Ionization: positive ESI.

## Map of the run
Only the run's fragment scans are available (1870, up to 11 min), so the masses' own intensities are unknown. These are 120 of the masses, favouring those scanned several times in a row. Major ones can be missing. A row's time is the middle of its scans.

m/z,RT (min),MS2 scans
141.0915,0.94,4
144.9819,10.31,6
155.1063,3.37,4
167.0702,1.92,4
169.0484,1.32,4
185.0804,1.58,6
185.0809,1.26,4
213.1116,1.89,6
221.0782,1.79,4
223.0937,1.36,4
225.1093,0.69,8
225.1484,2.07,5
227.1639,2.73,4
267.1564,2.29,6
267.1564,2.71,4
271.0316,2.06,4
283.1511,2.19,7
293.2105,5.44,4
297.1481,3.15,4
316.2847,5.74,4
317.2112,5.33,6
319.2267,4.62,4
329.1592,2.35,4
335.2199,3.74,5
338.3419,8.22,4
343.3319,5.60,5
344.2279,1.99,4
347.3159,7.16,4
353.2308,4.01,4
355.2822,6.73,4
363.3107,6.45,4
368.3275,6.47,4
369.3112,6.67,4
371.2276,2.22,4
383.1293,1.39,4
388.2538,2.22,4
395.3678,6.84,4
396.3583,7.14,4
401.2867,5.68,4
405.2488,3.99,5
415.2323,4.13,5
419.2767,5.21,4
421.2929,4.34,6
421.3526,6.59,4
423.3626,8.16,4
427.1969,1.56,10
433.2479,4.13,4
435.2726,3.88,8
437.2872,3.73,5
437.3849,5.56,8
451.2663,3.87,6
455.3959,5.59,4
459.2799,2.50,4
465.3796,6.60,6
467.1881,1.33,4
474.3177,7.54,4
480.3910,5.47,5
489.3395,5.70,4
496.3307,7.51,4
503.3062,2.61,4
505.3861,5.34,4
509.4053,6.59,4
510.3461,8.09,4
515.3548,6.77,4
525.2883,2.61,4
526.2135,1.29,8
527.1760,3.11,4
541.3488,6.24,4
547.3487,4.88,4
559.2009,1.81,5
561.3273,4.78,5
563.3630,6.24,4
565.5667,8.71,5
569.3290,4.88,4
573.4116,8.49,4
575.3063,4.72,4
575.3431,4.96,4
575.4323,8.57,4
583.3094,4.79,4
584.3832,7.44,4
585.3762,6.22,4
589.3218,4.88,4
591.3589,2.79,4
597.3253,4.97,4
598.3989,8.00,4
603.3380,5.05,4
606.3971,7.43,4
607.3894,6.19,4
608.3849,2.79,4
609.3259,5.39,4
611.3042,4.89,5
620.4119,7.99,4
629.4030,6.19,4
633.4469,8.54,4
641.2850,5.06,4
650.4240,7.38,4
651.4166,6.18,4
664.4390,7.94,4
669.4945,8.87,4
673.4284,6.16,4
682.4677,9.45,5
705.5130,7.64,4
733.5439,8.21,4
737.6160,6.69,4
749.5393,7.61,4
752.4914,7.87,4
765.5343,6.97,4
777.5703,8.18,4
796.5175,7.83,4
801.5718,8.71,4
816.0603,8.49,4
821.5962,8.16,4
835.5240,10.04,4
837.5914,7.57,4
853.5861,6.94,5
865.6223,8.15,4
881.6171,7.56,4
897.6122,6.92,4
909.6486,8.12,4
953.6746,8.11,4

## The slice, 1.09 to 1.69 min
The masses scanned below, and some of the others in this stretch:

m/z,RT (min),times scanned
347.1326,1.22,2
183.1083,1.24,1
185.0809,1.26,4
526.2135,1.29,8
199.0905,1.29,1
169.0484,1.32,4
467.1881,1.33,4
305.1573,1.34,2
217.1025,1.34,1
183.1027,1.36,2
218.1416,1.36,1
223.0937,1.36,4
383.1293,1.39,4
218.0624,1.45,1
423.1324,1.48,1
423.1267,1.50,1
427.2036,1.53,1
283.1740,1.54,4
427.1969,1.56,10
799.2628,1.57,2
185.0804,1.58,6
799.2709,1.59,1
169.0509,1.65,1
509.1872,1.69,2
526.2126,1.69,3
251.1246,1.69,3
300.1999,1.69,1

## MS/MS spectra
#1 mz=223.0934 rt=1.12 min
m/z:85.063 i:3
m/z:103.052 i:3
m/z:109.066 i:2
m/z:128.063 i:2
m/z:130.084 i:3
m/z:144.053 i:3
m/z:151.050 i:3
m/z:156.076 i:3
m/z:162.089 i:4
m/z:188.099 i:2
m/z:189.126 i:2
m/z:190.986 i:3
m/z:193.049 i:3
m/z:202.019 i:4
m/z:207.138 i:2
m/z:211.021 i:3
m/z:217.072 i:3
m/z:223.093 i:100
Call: Ion formula probably C10H16NaO4+. This scan alone may not settle the call.

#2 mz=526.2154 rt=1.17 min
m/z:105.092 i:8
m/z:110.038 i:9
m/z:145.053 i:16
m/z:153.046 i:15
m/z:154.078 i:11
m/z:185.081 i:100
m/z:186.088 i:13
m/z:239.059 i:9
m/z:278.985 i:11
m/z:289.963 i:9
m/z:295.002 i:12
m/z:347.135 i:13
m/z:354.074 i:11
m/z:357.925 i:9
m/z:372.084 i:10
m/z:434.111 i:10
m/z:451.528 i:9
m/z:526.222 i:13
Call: Ion formula probably C21H36NO14+. This scan alone may not settle the call. Confidence 0.74.
Peak assignments:
- 105.092: C5H13O2+
- 154.078: C12H10+•
- 185.081: C9H13O4+
- 278.985: C7H5NO11+•
- 347.135: C18H21NO6+•

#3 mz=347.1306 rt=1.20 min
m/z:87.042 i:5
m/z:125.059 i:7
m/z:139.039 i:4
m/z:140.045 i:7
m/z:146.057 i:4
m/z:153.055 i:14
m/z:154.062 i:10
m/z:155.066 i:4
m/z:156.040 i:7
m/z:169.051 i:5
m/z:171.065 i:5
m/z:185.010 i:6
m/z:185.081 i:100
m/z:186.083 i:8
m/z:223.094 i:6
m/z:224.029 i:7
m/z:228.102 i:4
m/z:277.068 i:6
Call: Small ions: 153.055 C8H9O3+, 140.045 C5H6N3O2+.

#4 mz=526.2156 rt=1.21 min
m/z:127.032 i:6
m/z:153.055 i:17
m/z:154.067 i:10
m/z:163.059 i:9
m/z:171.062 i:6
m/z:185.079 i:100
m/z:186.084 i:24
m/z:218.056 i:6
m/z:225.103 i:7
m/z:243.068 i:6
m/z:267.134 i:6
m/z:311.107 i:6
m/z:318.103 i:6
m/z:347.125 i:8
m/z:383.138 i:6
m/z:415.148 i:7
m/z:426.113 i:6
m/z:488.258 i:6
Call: Ion formula probably C21H36NO14+. This scan alone may not settle the call. Much of the strong signal is not assigned to this ion.

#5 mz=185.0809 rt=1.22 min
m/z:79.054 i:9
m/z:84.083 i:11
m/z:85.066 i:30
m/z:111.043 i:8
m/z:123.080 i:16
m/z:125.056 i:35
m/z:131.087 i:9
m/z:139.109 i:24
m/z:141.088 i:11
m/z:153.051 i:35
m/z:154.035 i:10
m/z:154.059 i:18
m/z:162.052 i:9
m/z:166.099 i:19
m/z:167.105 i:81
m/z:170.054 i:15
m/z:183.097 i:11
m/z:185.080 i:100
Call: Small ions: 123.080 C8H11O+, 79.054 C6H7+.

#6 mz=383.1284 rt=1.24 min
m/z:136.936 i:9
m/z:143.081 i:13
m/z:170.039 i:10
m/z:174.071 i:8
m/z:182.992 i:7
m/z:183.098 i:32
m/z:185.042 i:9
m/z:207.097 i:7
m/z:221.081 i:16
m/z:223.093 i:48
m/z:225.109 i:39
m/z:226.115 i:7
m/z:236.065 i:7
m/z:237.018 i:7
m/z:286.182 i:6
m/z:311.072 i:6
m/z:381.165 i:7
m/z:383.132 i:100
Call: Precursor loses C6H8O6 to 207.097. Small ions: 143.081 C6H11N2O2+.

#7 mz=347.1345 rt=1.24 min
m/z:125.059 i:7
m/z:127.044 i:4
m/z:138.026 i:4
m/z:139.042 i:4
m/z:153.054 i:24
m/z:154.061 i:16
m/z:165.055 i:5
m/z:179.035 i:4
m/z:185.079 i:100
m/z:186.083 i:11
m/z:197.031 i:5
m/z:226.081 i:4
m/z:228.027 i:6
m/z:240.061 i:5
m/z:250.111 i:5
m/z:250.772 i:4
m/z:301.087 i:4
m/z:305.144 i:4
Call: Ion formula probably C15H23O9+. Much of the strong signal is not assigned to this ion.

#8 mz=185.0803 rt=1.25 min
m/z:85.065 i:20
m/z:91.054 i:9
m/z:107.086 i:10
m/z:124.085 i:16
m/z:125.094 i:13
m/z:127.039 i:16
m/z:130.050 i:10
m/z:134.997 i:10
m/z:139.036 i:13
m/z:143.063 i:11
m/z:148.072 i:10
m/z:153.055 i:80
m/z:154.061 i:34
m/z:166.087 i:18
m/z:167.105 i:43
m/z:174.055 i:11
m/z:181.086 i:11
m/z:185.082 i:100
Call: Ion formula probably C9H13O4+.

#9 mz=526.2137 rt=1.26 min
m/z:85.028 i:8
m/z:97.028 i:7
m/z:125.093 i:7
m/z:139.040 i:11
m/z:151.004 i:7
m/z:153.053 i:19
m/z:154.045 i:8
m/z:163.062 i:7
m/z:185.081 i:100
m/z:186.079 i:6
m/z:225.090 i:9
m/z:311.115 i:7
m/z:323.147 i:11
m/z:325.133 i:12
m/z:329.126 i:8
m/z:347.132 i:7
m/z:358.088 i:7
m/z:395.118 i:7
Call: Likely formula C21H32O14 ([M+NH4]+, ion C21H36NO14+). Confidence 0.89.
Peak assignments:
- 85.028: C4H5O2+
- 97.028: C5H5O2+
- 185.081: C9H13O4+
- 225.090: C15H13O2+
- 347.132: C15H23O9+
- 395.118: C15H23O12+

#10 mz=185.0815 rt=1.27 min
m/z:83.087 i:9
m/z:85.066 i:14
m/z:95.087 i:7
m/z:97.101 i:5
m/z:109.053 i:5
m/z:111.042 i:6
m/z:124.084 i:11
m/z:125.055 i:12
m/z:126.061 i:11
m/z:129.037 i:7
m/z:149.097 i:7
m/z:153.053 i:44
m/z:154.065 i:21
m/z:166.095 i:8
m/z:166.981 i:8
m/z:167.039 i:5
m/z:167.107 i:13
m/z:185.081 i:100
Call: Ion formula probably C9H13O4+. This scan alone may not settle the call.

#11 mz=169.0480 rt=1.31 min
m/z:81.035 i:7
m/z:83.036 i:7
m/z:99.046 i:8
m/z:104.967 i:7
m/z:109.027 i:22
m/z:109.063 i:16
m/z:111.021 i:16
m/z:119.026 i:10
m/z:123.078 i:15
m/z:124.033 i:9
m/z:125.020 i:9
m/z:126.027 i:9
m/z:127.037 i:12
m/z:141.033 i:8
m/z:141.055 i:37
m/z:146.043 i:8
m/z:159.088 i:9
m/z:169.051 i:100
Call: Precursor loses C2H2O to 127.037, C2H4O2 to 109.027.

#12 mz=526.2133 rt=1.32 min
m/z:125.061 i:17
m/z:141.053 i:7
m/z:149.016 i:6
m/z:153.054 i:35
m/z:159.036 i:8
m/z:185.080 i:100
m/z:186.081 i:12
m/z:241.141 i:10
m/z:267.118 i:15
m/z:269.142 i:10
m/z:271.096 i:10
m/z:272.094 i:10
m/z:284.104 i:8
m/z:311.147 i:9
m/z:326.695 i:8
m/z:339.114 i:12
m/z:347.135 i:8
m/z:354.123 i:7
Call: Likely formula C21H32O14 ([M+NH4]+, ion C21H36NO14+). This scan alone may not settle the call. Confidence 0.83.
Peak assignments:
- 153.054: C8H9O3+
- 185.080: C9H13O4+
- 271.096: C16H15O4+
- 311.147: C16H23O6+

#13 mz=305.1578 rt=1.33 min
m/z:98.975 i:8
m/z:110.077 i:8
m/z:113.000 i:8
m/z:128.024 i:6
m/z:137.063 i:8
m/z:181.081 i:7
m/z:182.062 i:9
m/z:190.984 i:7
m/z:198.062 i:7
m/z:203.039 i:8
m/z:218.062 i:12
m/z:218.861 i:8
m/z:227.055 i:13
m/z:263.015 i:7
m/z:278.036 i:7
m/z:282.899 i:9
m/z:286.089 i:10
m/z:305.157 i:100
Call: Ion formula probably C12H26NaO7+. This ion alone may not settle the call.

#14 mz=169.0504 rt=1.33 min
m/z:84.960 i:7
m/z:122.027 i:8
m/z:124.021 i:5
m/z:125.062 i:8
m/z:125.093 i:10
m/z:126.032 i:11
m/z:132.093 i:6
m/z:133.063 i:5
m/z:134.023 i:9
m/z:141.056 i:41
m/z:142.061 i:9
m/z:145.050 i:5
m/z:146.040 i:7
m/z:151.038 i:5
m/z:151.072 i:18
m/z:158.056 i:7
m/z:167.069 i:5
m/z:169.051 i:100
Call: Precursor loses CO to 141.056.

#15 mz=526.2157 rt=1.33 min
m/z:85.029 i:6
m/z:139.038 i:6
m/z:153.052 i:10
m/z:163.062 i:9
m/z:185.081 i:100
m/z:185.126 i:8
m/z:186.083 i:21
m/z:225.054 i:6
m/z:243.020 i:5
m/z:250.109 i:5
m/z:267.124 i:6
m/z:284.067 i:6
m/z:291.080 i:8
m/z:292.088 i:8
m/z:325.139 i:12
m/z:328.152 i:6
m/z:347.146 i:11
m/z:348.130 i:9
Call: Ion formula probably C21H36NO14+. This scan alone may not settle the call. Confidence 0.72.
Peak assignments:
- 185.081: C9H13O4+
- 225.054: C14H9O3+
- 292.088: C7H18NO11+

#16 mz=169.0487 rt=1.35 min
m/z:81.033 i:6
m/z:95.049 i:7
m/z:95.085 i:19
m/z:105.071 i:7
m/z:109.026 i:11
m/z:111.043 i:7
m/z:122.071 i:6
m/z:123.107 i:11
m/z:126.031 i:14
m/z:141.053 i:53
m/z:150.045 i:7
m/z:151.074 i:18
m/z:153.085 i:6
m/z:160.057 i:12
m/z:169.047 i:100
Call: Precursor loses CO to 141.053, C2H2O3 to 95.049. Small ions: 81.033 C5H5O+.

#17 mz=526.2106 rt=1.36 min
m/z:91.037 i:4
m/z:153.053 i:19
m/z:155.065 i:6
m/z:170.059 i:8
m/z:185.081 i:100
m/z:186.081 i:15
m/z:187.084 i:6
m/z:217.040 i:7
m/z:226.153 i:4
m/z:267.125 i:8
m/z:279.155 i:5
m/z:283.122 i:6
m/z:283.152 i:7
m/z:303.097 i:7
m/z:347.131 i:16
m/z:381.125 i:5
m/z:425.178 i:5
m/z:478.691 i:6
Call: Ion formula probably C21H36NO14+. This scan alone may not settle the call. Confidence 0.76.
Peak assignments:
- 170.059: C11H8NO+
- 185.081: C9H13O4+
- 381.125: C11H25O14+

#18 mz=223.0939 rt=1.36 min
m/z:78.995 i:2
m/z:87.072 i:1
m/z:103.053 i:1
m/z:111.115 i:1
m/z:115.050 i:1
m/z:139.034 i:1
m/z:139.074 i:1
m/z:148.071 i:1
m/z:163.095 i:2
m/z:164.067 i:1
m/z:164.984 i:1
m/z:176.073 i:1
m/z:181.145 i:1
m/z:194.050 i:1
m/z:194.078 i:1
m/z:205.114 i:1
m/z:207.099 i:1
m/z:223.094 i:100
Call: Ion formula probably C10H16NaO4+. This scan alone may not settle the call.

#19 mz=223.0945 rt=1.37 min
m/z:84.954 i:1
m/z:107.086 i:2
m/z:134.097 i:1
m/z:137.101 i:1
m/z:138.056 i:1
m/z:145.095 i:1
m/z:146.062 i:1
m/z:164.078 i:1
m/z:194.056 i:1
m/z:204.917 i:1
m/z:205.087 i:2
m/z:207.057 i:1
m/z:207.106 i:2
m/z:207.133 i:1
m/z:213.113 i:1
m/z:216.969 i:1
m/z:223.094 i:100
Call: Ion formula probably C10H16NaO4+. This scan alone may not settle the call.

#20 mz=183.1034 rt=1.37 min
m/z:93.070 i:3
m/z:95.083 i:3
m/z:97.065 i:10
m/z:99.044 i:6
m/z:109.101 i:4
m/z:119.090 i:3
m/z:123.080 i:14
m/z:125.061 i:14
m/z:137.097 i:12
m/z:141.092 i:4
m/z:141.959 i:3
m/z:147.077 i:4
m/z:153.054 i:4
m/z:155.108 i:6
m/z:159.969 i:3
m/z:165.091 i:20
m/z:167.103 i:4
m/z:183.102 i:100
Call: Precursor loses CO to 155.108, C2H2O to 141.092, CH2O2 to 137.097. Small ions: 109.101 C8H13+, 97.065 C6H9O+.

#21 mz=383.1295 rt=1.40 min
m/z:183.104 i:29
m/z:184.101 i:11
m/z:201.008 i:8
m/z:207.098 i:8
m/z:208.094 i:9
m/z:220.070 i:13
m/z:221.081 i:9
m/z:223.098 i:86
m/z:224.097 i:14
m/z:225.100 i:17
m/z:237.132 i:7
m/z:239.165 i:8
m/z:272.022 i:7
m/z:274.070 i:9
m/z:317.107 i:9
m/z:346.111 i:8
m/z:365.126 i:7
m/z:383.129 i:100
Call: Ion formula probably C16H24NaO9+. This scan alone may not settle the call.

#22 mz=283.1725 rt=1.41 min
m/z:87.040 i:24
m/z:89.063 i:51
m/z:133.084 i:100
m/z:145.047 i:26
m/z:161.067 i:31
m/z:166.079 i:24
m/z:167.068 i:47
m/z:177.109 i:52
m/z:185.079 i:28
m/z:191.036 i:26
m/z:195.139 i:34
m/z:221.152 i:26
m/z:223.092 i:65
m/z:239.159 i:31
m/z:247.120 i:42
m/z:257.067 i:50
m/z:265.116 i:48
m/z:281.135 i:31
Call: No annotation.

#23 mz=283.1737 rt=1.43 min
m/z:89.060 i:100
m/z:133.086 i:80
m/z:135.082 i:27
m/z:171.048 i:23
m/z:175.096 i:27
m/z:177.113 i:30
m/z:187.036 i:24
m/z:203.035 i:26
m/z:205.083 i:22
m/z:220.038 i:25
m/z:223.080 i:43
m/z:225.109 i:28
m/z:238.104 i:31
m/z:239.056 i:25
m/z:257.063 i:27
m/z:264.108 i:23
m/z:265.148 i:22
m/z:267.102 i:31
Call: The ion is C12H27O7+. This scan alone may not settle the call.

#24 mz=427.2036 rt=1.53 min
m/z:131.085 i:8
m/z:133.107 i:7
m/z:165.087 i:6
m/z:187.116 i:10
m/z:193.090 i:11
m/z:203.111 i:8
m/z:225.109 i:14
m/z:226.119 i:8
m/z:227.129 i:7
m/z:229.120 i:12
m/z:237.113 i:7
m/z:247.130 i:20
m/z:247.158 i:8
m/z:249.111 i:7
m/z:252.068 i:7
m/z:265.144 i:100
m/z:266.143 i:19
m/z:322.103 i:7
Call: Small ions: 131.085 C10H11+.

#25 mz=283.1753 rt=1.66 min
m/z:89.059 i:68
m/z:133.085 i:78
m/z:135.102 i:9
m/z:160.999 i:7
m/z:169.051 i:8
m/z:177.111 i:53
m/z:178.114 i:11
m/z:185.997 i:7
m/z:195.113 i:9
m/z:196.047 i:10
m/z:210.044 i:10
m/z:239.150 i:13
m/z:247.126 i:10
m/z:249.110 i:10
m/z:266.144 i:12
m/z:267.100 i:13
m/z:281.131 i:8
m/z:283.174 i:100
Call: [M+H]+ of C12H26O7; best candidate, uncertain: Hexaethylene glycol, OCCOCCOCCOCCOCCOCCO. Confidence 0.58. Class: Organooxygen compounds.
Structure candidates for C12H26O7 [M+H]+, most likely first:
- Hexaethylene glycol, OCCOCCOCCOCCOCCOCCO 0.58
- other 0.42
Peak assignments:
- 89.059: C4H9O2+
- 133.085: C6H13O3+
- 177.111: C8H17O4+
- 283.174: precursor

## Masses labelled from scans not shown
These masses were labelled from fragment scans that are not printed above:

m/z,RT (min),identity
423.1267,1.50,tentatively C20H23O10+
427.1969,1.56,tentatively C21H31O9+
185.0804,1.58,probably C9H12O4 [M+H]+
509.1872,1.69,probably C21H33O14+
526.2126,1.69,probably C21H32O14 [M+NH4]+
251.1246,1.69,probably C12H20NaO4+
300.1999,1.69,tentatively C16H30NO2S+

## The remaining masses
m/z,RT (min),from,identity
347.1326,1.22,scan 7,tentatively C15H23O9+ (the spectrum may be mixed)
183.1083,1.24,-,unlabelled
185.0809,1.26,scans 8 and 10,tentatively C9H13O4+
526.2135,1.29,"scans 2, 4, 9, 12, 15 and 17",probably C21H32O14 [M+NH4]+
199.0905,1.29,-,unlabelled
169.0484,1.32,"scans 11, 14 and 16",unlabelled
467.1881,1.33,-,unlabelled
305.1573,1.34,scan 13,tentatively C12H26NaO7+
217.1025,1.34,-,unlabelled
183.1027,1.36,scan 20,unlabelled
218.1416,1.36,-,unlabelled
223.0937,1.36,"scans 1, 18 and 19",tentatively C10H16NaO4+
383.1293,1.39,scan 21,tentatively C16H24NaO9+
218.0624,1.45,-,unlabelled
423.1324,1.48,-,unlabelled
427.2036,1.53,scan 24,unlabelled
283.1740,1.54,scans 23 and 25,"tentatively Hexaethylene glycol, C12H26O7 [M+H]+, usually a lab contaminant"
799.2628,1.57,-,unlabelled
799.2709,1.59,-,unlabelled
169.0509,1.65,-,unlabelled